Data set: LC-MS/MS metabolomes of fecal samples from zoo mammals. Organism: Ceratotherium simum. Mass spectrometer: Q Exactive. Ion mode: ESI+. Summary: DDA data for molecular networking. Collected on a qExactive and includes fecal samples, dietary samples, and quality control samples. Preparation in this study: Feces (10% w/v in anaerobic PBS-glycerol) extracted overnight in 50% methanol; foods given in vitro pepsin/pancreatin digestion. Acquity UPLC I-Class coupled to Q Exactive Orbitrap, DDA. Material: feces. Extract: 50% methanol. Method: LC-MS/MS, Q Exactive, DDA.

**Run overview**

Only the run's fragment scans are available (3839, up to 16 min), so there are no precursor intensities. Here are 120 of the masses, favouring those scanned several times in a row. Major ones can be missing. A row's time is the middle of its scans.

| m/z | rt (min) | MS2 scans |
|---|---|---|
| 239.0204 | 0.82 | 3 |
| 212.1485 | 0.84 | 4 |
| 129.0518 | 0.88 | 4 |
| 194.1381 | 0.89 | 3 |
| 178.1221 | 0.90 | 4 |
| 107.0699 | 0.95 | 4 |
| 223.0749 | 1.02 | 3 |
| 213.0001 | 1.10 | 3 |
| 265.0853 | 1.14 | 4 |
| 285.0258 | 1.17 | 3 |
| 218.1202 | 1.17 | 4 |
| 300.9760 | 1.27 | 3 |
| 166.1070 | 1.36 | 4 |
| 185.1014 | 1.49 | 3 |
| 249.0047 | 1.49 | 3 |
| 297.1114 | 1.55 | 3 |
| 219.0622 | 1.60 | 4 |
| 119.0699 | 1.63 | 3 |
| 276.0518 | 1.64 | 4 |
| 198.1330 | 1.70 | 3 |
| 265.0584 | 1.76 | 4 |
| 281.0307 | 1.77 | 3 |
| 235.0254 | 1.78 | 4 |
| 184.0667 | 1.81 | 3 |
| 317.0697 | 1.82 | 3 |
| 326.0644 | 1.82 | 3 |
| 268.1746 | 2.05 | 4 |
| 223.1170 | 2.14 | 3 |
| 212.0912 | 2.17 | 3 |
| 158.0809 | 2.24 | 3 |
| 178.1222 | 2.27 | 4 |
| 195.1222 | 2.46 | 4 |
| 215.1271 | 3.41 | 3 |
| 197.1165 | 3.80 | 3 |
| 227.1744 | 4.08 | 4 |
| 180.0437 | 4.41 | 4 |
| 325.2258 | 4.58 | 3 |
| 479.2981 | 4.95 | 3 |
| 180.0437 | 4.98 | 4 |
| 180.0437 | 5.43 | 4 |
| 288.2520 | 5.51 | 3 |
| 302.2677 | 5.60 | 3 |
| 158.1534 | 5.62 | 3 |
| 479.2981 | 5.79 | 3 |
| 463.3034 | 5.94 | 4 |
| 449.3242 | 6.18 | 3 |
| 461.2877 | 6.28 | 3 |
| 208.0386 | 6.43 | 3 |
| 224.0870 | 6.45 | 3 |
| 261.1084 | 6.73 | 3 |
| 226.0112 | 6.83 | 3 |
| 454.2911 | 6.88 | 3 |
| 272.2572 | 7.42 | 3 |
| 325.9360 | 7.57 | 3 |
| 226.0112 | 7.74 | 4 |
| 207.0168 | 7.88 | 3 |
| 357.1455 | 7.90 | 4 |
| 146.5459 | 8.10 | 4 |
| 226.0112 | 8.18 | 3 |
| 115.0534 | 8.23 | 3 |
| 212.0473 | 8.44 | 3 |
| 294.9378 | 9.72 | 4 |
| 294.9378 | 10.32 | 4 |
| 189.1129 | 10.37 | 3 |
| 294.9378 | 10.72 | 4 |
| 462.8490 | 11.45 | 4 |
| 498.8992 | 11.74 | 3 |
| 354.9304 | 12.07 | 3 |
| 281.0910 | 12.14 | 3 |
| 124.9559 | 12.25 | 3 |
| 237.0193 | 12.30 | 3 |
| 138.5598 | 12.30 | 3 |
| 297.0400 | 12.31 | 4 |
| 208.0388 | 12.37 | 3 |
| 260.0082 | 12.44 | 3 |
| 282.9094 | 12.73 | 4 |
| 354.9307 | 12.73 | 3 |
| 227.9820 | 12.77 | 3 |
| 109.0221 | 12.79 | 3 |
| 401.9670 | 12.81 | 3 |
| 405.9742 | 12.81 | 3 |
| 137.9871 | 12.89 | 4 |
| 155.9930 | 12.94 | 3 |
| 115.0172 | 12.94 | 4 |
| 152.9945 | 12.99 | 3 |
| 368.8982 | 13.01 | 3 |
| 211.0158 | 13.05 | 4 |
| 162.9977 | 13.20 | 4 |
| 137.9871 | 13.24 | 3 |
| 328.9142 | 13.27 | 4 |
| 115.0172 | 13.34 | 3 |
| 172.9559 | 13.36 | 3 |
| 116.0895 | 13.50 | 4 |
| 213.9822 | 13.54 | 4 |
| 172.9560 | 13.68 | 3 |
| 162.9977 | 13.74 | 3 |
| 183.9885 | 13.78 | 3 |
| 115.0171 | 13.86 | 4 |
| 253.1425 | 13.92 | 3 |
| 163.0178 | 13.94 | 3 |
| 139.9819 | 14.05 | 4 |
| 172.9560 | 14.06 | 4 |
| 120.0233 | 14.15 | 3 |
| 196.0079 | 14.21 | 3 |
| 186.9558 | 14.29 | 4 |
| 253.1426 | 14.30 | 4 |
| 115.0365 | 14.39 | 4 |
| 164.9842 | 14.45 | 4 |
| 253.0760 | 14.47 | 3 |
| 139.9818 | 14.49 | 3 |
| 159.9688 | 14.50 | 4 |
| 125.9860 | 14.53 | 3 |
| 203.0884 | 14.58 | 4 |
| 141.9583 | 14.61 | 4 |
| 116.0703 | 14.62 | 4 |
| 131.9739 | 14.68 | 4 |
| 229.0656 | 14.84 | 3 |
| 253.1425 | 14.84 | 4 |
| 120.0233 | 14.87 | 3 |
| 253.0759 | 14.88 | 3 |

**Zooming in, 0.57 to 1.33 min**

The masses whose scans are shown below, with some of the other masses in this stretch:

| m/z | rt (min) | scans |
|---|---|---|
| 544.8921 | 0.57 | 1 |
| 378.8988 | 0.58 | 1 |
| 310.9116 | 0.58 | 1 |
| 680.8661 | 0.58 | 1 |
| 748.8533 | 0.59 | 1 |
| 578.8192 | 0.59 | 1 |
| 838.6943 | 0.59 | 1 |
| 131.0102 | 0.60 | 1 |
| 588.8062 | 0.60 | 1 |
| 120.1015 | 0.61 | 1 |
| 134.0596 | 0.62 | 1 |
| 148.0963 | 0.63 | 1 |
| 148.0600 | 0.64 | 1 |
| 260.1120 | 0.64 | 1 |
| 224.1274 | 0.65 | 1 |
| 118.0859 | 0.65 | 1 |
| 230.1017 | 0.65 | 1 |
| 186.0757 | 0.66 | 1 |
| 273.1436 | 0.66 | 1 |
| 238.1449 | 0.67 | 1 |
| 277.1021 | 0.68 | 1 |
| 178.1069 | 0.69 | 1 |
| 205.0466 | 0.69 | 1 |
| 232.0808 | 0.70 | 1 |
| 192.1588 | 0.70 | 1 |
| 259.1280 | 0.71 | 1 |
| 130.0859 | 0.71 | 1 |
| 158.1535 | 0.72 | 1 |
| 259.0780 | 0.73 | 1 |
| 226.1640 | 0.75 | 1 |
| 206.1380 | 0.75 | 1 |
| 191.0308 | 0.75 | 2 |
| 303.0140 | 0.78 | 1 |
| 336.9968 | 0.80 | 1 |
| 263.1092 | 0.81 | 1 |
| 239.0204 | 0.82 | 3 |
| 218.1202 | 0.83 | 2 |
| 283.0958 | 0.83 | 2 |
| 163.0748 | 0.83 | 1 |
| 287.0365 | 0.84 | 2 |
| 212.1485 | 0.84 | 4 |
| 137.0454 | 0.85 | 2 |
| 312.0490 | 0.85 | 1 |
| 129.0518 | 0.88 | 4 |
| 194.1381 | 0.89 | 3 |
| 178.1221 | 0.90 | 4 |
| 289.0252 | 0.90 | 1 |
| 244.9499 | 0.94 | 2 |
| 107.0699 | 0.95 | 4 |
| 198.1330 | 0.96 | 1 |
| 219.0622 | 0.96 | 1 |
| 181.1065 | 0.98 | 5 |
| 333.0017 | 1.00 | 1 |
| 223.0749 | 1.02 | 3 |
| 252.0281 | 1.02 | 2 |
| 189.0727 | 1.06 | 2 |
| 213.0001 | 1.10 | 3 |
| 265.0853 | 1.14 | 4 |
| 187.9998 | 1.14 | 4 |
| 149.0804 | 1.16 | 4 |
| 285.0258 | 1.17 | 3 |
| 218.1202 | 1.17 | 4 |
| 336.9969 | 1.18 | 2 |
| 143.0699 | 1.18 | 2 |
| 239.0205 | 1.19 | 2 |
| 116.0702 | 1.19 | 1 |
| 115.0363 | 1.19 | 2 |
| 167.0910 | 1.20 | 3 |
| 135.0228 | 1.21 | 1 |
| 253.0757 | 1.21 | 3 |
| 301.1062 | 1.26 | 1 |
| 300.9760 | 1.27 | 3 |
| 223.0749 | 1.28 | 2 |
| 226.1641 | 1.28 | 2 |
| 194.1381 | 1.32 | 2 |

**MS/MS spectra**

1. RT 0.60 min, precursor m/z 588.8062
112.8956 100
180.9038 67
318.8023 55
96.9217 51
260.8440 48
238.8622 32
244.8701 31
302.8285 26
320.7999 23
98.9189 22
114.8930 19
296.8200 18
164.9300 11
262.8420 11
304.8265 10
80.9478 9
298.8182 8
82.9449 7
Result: Likely inorganic or metal-containing ion. Confidence 0.65.

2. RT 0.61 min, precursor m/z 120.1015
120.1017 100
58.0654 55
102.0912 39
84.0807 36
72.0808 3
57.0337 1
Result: Likely formula C5H13NO2 ([M+H]+, ion C5H14NO2+). Confidence 0.99.
Possible structures for C5H13NO2 [M+H]+ (probability):
- 3-(ethylamino)propane-1,2-diol, CCNCC(O)CO, p=0.16
- something else, p=0.84
Fragment ions:
- 58.0654 C3H8N+ (C2H6O2 lost)
- 72.0808 C4H10N+ (CH4O2 lost)
- 84.0807 C5H10N+ (2 H2O lost)
- 102.0912 C5H12NO+ (H2O lost)
- 120.1017 C5H14NO2+ (precursor)

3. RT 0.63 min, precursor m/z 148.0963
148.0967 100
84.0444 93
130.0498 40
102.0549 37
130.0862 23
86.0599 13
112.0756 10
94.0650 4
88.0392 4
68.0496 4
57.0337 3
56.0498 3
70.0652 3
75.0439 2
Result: Ion formula C6H14NO3+; adduct and structure open. Confidence 1.00.
Fragment ions:
- 84.0444 C4H6NO+
- 86.0599 C4H8NO+ (C2H6O2 lost)
- 94.0650 C6H8N+ (3 H2O lost)
- 102.0549 C4H8NO2+ (C2H6O lost)
- 112.0756 C6H10NO+ (2 H2O lost)
- 130.0862 C6H12NO2+ (H2O lost)
- 148.0967 C6H14NO3+ (precursor)

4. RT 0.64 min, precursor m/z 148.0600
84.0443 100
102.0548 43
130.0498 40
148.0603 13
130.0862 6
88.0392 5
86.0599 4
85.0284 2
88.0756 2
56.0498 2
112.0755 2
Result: Level 2: glutamic acid | C5H9NO4 | [M+H]+ | NC(CCC(=O)O)C(=O)O Stereochemistry is not determined.
Fragment ions:
- 56.0498 C3H6N+ (C2H4O4 lost)
- 84.0443 C4H6NO+ (CH2O2 + H2O lost)
- 85.0284 C4H5O2+ (CH5NO2 lost)
- 102.0548 C4H8NO2+ (CH2O2 lost)
- 130.0498 C5H8NO3+ (H2O lost)
- 148.0603 C5H10NO4+ (precursor)

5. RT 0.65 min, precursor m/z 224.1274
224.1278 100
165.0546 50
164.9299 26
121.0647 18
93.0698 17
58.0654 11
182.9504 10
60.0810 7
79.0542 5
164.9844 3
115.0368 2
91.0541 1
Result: Ion formula C12H18NO3+; adduct and structure open. Confidence 1.00.
Fragment ions:
- 58.0654 C3H8N+ (C9H10O3 lost)
- 60.0810 C3H10N+ (C9H8O3 lost)
- 79.0542 C6H7+ (C6H11NO3 lost)
- 93.0698 C7H9+ (C5H9NO3 lost)
- 121.0647 C8H9O+ (C4H9NO2 lost)
- 165.0546 C9H9O3+ (C3H9N lost)
- 224.1278 C12H18NO3+ (precursor)

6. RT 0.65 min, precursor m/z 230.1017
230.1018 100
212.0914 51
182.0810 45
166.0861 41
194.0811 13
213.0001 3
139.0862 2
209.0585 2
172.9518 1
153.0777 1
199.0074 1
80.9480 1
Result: Likely formula C10H15NO5 ([M+H]+, ion C10H16NO5+). Confidence 0.96.
Possible structures for C10H15NO5 [M+H]+ (probability):
- CC1OC(=O)C2(CO)N(C)C(=O)C(C)C12O, p=0.10
- Cc1ncc(CO)c(C(O)C(O)CO)c1O, p=0.09
- something else, p=0.81
Fragment ions:
- 166.0861 C9H12NO2+ (CH2O2 + H2O lost)
- 182.0810 C9H12NO3+ (CH4O2 lost)
- 194.0811 C10H12NO3+ (2 H2O lost)
- 212.0914 C10H14NO4+ (H2O lost)
- 230.1018 C10H16NO5+ (precursor)

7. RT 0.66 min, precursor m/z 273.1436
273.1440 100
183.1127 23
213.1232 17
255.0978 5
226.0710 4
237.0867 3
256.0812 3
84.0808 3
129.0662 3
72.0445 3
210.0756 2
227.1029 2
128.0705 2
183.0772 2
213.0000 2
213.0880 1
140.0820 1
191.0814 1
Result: Ion formula C12H21N2O5+; adduct and structure open. Another ion of the same compound would help confirm this. Confidence 0.91.
Fragment ions:
- 72.0445 C3H6NO+
- 84.0808 C5H10N+ (C7H11NO5 lost)
- 128.0705 C6H10NO2+ (C6H11NO3 lost)
- 129.0662 C5H9N2O2+ (C7H12O3 lost)
- 183.0772 C8H11N2O3+ (C4H10O2 lost)
- 183.1127 C9H15N2O2+ (C3H6O3 lost)
- 191.0814 C10H11N2O2+
- 210.0756 C10H12NO4+
- 213.1232 C10H17N2O3+ (C2H4O2 lost)
- 227.1029 C10H15N2O4+ (C2H6O lost)
- 273.1440 C12H21N2O5+ (precursor)

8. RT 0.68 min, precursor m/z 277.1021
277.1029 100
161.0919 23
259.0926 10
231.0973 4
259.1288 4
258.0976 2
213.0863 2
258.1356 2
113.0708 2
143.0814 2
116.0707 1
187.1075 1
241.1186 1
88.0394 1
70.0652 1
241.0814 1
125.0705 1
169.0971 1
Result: Likely formula C10H16N2O7 ([M+H]+, ion C10H17N2O7+). Confidence 0.94.
Fragment ions:
- 70.0652 C4H8N+
- 88.0394 C3H6NO2+ (C7H11NO5 lost)
- 113.0708 C5H9N2O+ (C5H8O6 lost)
- 116.0707 C5H10NO2+ (C5H7NO5 lost)
- 143.0814 C6H11N2O2+ (C4H6O5 lost)
- 161.0919 C6H13N2O3+ (C4H4O4 lost)
- 187.1075 C8H15N2O3+ (C2H2O4 lost)
- 213.0863 C9H13N2O4+ (CH2O2 + H2O lost)
- 231.0973 C9H15N2O5+ (CH2O2 lost)
- 241.0814 C10H13N2O5+ (2 H2O lost)
- 259.0926 C10H15N2O6+ (H2O lost)
- 277.1029 C10H17N2O7+ (precursor)

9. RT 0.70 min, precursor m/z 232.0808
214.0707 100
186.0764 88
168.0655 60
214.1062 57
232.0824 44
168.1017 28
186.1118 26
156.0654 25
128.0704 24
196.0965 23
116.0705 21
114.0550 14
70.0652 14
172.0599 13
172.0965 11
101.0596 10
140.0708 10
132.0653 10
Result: Likely formula C9H13NO6 ([M+H]+, ion C9H14NO6+). Confidence 0.84. Likely class: Carboxylic acids and derivatives.
Fragment ions:
- 70.0652 C4H8N+ (C5H6O6 lost)
- 101.0596 C5H9O2+ (C4H5NO4 lost)
- 114.0550 C5H8NO2+ (C4H6O4 lost)
- 116.0705 C5H10NO2+ (C4H4O4 lost)
- 128.0704 C6H10NO2+ (C3H4O4 lost)
- 132.0653 C5H10NO3+ (C4H4O3 lost)
- 140.0708 C7H10NO2+ (C2H4O4 lost)
- 156.0654 C7H10NO3+ (C2H4O3 lost)
- 168.0655 C8H10NO3+ (CH2O2 + H2O lost)
- 172.0599 C7H10NO4+ (C2H4O2 lost)
- 186.0764 C8H12NO4+ (CH2O2 lost)
- 214.0707 C9H12NO5+ (H2O lost)
- 232.0824 C9H14NO6+ (precursor)

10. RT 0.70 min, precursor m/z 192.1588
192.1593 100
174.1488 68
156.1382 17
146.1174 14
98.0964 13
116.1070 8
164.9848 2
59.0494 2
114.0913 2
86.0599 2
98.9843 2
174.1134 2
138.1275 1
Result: Neutral formula C9H21NO3 ([M+H]+); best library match Triisopropanolamine, SMILES CC(O)CN(CC(C)O)CC(C)O. Stereochemistry is not determined.
Fragment ions:
- 59.0494 C3H7O+ (C6H15NO2 lost)
- 98.0964 C6H12N+
- 114.0913 C6H12NO+
- 116.1070 C6H14NO+ (C3H8O2 lost)
- 138.1275 C9H16N+ (3 H2O lost)
- 156.1382 C9H18NO+ (2 H2O lost)
- 174.1488 C9H20NO2+ (H2O lost)
- 192.1593 C9H22NO3+ (precursor)

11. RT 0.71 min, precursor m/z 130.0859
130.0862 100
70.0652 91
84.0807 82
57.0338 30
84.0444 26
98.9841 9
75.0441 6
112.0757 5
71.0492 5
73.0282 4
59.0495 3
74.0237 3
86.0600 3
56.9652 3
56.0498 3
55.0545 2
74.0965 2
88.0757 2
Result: Likely formula C6H11NO2 ([M+H]+, ion C6H12NO2+). Confidence 0.82.
Possible structures for C6H11NO2 [M+H]+ (probability):
- 3-iminohexanoic acid, CCCC(=N)CC(=O)O, p=0.06
- 5-iminohexanoic acid, CC(=N)CCCC(=O)O, p=0.04
- O=C(O)CC1CCCN1, p=0.04
- something else, p=0.86
Fragment ions:
- 57.0338 C3H5O+ (C3H7NO lost)
- 70.0652 C4H8N+ (C2H4O2 lost)
- 71.0492 C4H7O+ (C2H5NO lost)
- 73.0282 C3H5O2+ (C3H7N lost)
- 75.0441 C3H7O2+ (C3H5N lost)
- 84.0444 C4H6NO+ (C2H6O lost)
- 84.0807 C5H10N+ (CH2O2 lost)
- 112.0757 C6H10NO+ (H2O lost)
- 130.0862 C6H12NO2+ (precursor)

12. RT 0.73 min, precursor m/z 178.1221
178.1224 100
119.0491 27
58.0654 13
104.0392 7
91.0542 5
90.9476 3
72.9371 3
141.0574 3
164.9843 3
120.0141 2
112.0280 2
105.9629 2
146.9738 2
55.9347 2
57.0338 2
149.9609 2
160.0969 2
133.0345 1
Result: Likely formula C11H15NO ([M+H]+, ion C11H16NO+). Confidence 0.93.
Fragment ions:
- 57.0338 C3H5O+ (C8H11N lost)
- 58.0654 C3H8N+ (C8H8O lost)
- 91.0542 C7H7+ (C4H9NO lost)
- 119.0491 C8H7O+ (C3H9N lost)
- 178.1224 C11H16NO+ (precursor)

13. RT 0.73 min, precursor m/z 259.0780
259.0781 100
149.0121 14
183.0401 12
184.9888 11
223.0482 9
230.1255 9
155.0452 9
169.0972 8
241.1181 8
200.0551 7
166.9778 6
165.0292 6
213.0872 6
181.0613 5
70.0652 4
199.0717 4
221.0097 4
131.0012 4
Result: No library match. No formula scored well.

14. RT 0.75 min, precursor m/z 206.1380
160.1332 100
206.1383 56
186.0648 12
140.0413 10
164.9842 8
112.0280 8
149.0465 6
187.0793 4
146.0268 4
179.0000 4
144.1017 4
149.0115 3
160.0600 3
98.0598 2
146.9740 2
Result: Tentatively CC(C)CC(NC(C)C(O)O)C(=O)O or a related isomer (C9H19NO4, [M+H]+). Confidence 0.52. Likely class: Carboxylic acids and derivatives.
Fragment ions:
- 160.1332 C8H18NO2+ (CH2O2 lost)
- 206.1383 C9H20NO4+ (precursor)

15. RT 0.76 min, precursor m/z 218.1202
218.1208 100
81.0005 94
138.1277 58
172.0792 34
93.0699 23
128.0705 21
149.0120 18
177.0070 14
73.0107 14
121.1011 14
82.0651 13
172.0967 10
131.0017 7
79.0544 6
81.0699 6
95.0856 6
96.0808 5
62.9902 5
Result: Likely formula C10H19NO2S ([M+H]+, ion C10H20NO2S+). Confidence 0.91. Likely class: Sulfonyls.
Possible structures for C10H19NO2S [M+H]+ (probability):
- 9-methylsulfonylnonanenitrile, CS(=O)(=O)CCCCCCCCC#N, p=0.46
- something else, p=0.54
Fragment ions:
- 62.9902 CH3OS+ (C9H17NO lost)
- 73.0107 C3H5S+ (C7H15NO2 lost)
- 79.0544 C6H7+
- 81.0005 CH5O2S+ (C9H15N lost)
- 81.0699 C6H9+ (C4H11NO2S lost)
- 82.0651 C5H8N+ (C5H12O2S lost)
- 93.0699 C7H9+
- 95.0856 C7H11+ (C3H9NO2S lost)
- 96.0808 C6H10N+ (C4H10O2S lost)
- 121.1011 C9H13+
- 128.0705 C6H10NO2+ (C4H10S lost)
- 138.1277 C9H16N+ (CH4O2S lost)
- 172.0792 C8H14NOS+ (C2H6O lost)
- 218.1208 C10H20NO2S+ (precursor)

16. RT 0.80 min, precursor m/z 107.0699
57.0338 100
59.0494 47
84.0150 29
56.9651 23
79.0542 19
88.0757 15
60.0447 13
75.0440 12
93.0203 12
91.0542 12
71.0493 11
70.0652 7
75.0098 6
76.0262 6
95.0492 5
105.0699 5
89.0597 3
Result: Likely formula C4H10O3 ([M+H]+, ion C4H11O3+). Confidence 0.99. Likely class: Organooxygen compounds.
Possible structures for C4H10O3 [M+H]+ (probability):
- 1-Deoxy-threitol, CC(O)C(O)CO, p=0.44
- 1,2,4-Butanetriol, OCCC(O)CO, p=0.07
- 2-(hydroxymethyl)propane-1,3-diol, OCC(CO)CO, p=0.03
- something else, p=0.46
Fragment ions:
- 57.0338 C3H5O+
- 59.0494 C3H7O+ (CH4O2 lost)
- 71.0493 C4H7O+ (2 H2O lost)
- 75.0440 C3H7O2+ (CH4O lost)

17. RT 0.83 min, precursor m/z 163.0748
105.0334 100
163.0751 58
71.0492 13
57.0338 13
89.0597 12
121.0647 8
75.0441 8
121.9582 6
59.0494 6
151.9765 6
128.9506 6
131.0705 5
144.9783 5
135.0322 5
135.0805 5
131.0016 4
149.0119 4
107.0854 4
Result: Ion formula C10H11O2+; adduct and structure open. Confidence 0.98.
Possible structures for C10H10O2 [M+H]+ (probability):
- Benzoylacetone, CC(=O)CC(=O)c1ccccc1, p=0.35
- Allyl benzoate, C=CCOC(=O)c1ccccc1, p=0.15
- something else, p=0.50
Fragment ions:
- 57.0338 C3H5O+ (C7H6O lost)
- 59.0494 C3H7O+ (C7H4O lost)
- 71.0492 C4H7O+ (C6H4O lost)
- 75.0441 C3H7O2+ (C7H4 lost)
- 105.0334 C7H5O+ (C3H6O lost)
- 107.0854 C8H11+ (C2O2 lost)
- 121.0647 C8H9O+ (C2H2O lost)
- 135.0805 C9H11O+ (CO lost)
- 163.0751 C10H11O2+ (precursor)

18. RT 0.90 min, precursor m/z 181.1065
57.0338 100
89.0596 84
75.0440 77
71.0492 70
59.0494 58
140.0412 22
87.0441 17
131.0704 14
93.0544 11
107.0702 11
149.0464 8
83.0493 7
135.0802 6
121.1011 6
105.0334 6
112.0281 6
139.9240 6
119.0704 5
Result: Likely formula C7H16O5 ([M+H]+, ion C7H17O5+). Confidence 0.96.
Possible structures for C7H16O5 [M+H]+ (probability):
- 3-(2-hydroxy-3-methoxypropoxy)propane-1,2-diol, COCC(O)COCC(O)CO, p=0.11
- 3-[(2S)-3-hydroxy-2-methoxypropoxy]propane-1,2-diol, COC(CO)COCC(O)CO, p=0.08
- COCC(CO)OC(CO)CO (in silico), p=0.03
- something else, p=0.78
Fragment ions:
- 57.0338 C3H5O+
- 59.0494 C3H7O+ (C4H10O4 lost)
- 71.0492 C4H7O+
- 75.0440 C3H7O2+ (C4H10O3 lost)
- 83.0493 C5H7O+
- 87.0441 C4H7O2+
- 89.0596 C4H9O2+ (C3H8O3 lost)
- 93.0544 C3H9O3+ (C4H8O2 lost)
- 107.0702 C4H11O3+ (C3H6O2 lost)
- 119.0704 C5H11O3+ (C2H6O2 lost)
- 131.0704 C6H11O3+

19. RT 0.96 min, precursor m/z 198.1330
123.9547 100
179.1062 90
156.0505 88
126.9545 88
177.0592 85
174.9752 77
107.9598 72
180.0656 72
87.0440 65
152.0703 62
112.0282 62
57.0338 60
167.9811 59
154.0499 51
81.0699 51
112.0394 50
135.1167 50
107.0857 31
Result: Ion formula C7H20NO5+; adduct and structure open. Another ion of the same compound would help confirm this. Some main peaks are unassigned, so the spectrum may be mixed.

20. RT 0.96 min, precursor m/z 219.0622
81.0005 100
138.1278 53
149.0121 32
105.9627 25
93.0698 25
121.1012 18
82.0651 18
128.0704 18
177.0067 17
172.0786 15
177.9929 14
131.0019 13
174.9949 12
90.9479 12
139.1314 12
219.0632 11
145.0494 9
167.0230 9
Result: Best ion formula, uncertain: C7H16KO5+. Another ion of the same compound would help confirm this. Some main peaks are unassigned, so the spectrum may be mixed.

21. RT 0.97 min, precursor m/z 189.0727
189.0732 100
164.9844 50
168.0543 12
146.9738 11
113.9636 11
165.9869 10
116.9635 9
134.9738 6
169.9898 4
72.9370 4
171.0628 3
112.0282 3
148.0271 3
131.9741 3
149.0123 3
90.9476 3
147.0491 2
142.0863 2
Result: Ion formula C6H14NaO5+; adduct and structure open. Another ion of the same compound would help confirm this.

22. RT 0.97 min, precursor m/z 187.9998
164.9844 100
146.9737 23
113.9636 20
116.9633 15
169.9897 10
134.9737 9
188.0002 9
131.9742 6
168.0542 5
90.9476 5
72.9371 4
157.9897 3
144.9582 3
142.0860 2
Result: Likely inorganic or metal-containing ion. Confidence 0.80.

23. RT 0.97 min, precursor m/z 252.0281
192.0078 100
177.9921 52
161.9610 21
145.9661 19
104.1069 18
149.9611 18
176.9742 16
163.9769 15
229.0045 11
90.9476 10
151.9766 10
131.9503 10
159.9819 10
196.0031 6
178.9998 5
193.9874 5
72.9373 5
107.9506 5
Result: Likely iron adduct ion: FeC7H16O6+. Confidence 0.90.

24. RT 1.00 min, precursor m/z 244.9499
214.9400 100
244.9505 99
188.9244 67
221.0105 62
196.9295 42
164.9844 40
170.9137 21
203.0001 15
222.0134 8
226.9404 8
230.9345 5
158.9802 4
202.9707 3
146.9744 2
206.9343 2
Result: Likely inorganic or metal-containing ion. Confidence 0.80.

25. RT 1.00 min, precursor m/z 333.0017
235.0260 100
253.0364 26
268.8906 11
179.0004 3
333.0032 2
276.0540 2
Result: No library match. No formula scored well. Neutral losses: HPO3 to 253.0364, H3PO4 to 235.0260.

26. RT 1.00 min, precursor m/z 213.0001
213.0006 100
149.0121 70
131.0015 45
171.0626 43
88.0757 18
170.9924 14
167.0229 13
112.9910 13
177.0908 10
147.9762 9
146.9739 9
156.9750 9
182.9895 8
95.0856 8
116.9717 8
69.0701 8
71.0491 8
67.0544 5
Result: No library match. No formula scored well. Neutral losses: CH2O to 182.9895.

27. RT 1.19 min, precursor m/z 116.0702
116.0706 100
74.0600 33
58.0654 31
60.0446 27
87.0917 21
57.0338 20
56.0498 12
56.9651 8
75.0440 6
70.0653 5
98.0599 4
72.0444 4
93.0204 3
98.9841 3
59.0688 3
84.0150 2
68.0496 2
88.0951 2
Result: Likely formula C5H9NO2 ([M+H]+, ion C5H10NO2+). Confidence 0.96.
Fragment ions:
- 56.0498 C3H6N+ (C2H4O2 lost)
- 57.0338 C3H5O+ (C2H5NO lost)
- 58.0654 C3H8N+ (C2H2O2 lost)
- 60.0446 C2H6NO+ (C3H4O lost)
- 68.0496 C4H6N+ (CH4O2 lost)
- 70.0653 C4H8N+ (CH2O2 lost)
- 72.0444 C3H6NO+ (C2H4O lost)
- 74.0600 C3H8NO+ (C2H2O lost)
- 75.0440 C3H7O2+ (C2H3N lost)
- 98.0599 C5H8NO+ (H2O lost)
- 116.0706 C5H10NO2+ (precursor)

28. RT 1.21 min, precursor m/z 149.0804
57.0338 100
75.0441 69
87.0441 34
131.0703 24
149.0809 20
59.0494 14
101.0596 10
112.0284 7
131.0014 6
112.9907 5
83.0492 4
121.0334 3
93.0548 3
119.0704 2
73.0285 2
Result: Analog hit: Ethylene glycol diglycidyl ether | C(COCC1CO1)OCC1CO1 | [M+H]+ | delta -26.0157 | -C2H2. Formula C6H12O4, [M+H]+. Treat the relationship as a lead only.
Fragment ions:
- 57.0338 C3H5O+ (C3H8O3 lost)
- 59.0494 C3H7O+ (C3H6O3 lost)
- 73.0285 C3H5O2+ (C3H8O2 lost)
- 75.0441 C3H7O2+ (C3H6O2 lost)
- 83.0492 C5H7O+
- 87.0441 C4H7O2+ (C2H6O2 lost)
- 93.0548 C3H9O3+ (C3H4O lost)
- 101.0596 C5H9O2+ (CH4O2 lost)
- 119.0704 C5H11O3+ (CH2O lost)
- 131.0703 C6H11O3+ (H2O lost)
- 149.0809 C6H13O4+ (precursor)

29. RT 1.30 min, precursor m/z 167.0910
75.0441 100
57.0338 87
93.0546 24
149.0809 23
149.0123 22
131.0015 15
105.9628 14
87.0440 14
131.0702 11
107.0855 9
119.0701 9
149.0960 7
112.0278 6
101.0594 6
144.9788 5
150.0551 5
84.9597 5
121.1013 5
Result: Likely formula C6H14O5 ([M+H]+, ion C6H15O5+). Confidence 1.00.
Possible structures for C6H14O5 [M+H]+ (probability):
- Diglycerol, OCC(O)COCC(O)CO, p=0.48
- something else, p=0.52
Fragment ions:
- 57.0338 C3H5O+
- 75.0441 C3H7O2+ (C3H8O3 lost)
- 87.0440 C4H7O2+
- 93.0546 C3H9O3+ (C3H6O2 lost)
- 101.0594 C5H9O2+
- 119.0701 C5H11O3+ (CH4O2 lost)
- 131.0702 C6H11O3+ (2 H2O lost)
- 149.0809 C6H13O4+ (H2O lost)

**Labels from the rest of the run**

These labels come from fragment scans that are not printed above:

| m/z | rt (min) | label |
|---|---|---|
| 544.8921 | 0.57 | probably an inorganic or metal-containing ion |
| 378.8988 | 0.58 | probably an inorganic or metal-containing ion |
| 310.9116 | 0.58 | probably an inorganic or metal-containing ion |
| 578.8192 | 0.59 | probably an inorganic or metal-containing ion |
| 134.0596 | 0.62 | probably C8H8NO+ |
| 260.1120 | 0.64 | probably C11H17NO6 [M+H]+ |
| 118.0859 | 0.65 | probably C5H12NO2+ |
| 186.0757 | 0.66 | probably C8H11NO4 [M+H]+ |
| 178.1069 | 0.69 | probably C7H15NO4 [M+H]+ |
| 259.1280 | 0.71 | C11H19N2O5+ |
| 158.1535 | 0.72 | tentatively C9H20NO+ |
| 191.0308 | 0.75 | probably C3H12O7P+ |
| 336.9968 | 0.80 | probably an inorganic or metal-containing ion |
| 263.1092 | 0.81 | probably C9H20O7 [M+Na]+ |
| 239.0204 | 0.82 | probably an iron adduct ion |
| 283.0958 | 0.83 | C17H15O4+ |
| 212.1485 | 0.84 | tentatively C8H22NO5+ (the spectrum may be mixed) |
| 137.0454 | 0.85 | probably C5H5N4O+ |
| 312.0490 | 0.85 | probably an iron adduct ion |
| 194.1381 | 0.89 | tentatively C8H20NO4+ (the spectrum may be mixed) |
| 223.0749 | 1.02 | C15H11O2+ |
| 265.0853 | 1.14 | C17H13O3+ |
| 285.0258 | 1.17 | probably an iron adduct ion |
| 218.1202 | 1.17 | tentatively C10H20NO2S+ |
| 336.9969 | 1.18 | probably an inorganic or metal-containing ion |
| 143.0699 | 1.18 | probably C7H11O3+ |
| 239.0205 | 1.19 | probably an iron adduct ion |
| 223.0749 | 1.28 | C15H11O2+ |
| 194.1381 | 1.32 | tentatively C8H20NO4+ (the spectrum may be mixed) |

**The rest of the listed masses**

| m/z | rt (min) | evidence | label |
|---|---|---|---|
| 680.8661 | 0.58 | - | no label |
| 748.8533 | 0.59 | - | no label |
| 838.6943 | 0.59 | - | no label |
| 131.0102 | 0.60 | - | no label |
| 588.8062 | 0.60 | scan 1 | probably an inorganic or metal-containing ion |
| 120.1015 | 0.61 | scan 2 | probably C5H13NO2 [M+H]+ |
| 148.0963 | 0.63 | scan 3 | C6H14NO3+ |
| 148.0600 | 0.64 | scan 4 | putatively glutamic acid, C5H9NO4 [M+H]+ |
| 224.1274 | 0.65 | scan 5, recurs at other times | C12H18NO3+ (perhaps background, or a peak's tail) |
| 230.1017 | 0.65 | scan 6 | probably C10H15NO5 [M+H]+ |
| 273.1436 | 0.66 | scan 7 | probably C12H21N2O5+ |
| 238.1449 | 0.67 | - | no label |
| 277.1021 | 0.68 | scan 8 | probably C10H16N2O7 [M+H]+ |
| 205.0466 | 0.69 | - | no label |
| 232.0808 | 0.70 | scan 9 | probably C9H13NO6 [M+H]+ |
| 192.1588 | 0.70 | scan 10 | putatively Triisopropanolamine, C9H21NO3 [M+H]+, usually a lab contaminant |
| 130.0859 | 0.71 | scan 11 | probably C6H11NO2 [M+H]+ |
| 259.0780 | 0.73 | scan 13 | no label |
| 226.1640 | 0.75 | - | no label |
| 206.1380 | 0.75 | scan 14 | tentatively CC(C)CC(NC(C)C(O)O)C(=O)O or an isomer, C9H19NO4 [M+H]+ |
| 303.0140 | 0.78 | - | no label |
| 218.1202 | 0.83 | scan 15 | probably C10H19NO2S [M+H]+ |
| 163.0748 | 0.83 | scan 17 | C10H11O2+ |
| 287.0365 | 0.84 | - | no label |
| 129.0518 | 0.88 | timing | probably [M+Na]+ of the molecule that gives 107.0699 (C4H10O3) |
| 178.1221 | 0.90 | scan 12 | probably C11H15NO [M+H]+ |
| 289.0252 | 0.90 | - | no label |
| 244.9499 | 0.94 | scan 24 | probably an inorganic or metal-containing ion |
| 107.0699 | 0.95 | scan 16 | probably C4H10O3 [M+H]+ |
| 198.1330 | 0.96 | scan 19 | probably C7H20NO5+ (the spectrum may be mixed) |
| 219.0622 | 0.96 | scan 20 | tentatively C7H16KO5+ (the spectrum may be mixed) |
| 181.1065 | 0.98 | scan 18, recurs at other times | probably C7H16O5 [M+H]+ (perhaps background, or a peak's tail) |
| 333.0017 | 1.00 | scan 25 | no label |
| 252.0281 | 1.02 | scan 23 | probably an iron adduct ion |
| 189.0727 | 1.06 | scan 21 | probably C6H14NaO5+ |
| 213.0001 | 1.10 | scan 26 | no label |
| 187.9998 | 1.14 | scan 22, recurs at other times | probably an inorganic or metal-containing ion (perhaps background, or a peak's tail) |
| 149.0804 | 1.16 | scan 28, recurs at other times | probably C6H12O4 [M+H]+ (perhaps background, or a peak's tail) |
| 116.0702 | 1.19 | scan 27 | probably C5H9NO2 [M+H]+ |
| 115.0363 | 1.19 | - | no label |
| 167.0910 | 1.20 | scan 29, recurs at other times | probably C6H14O5 [M+H]+ (perhaps background, or a peak's tail) |
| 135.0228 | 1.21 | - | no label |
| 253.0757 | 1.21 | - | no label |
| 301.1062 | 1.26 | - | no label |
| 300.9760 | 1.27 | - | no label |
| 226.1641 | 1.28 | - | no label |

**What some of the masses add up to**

- At 0.95 min, 2 masses probably come from one molecule, C4H10O3: 107.0699 [M+H]+ and 129.0518 [M+Na]+.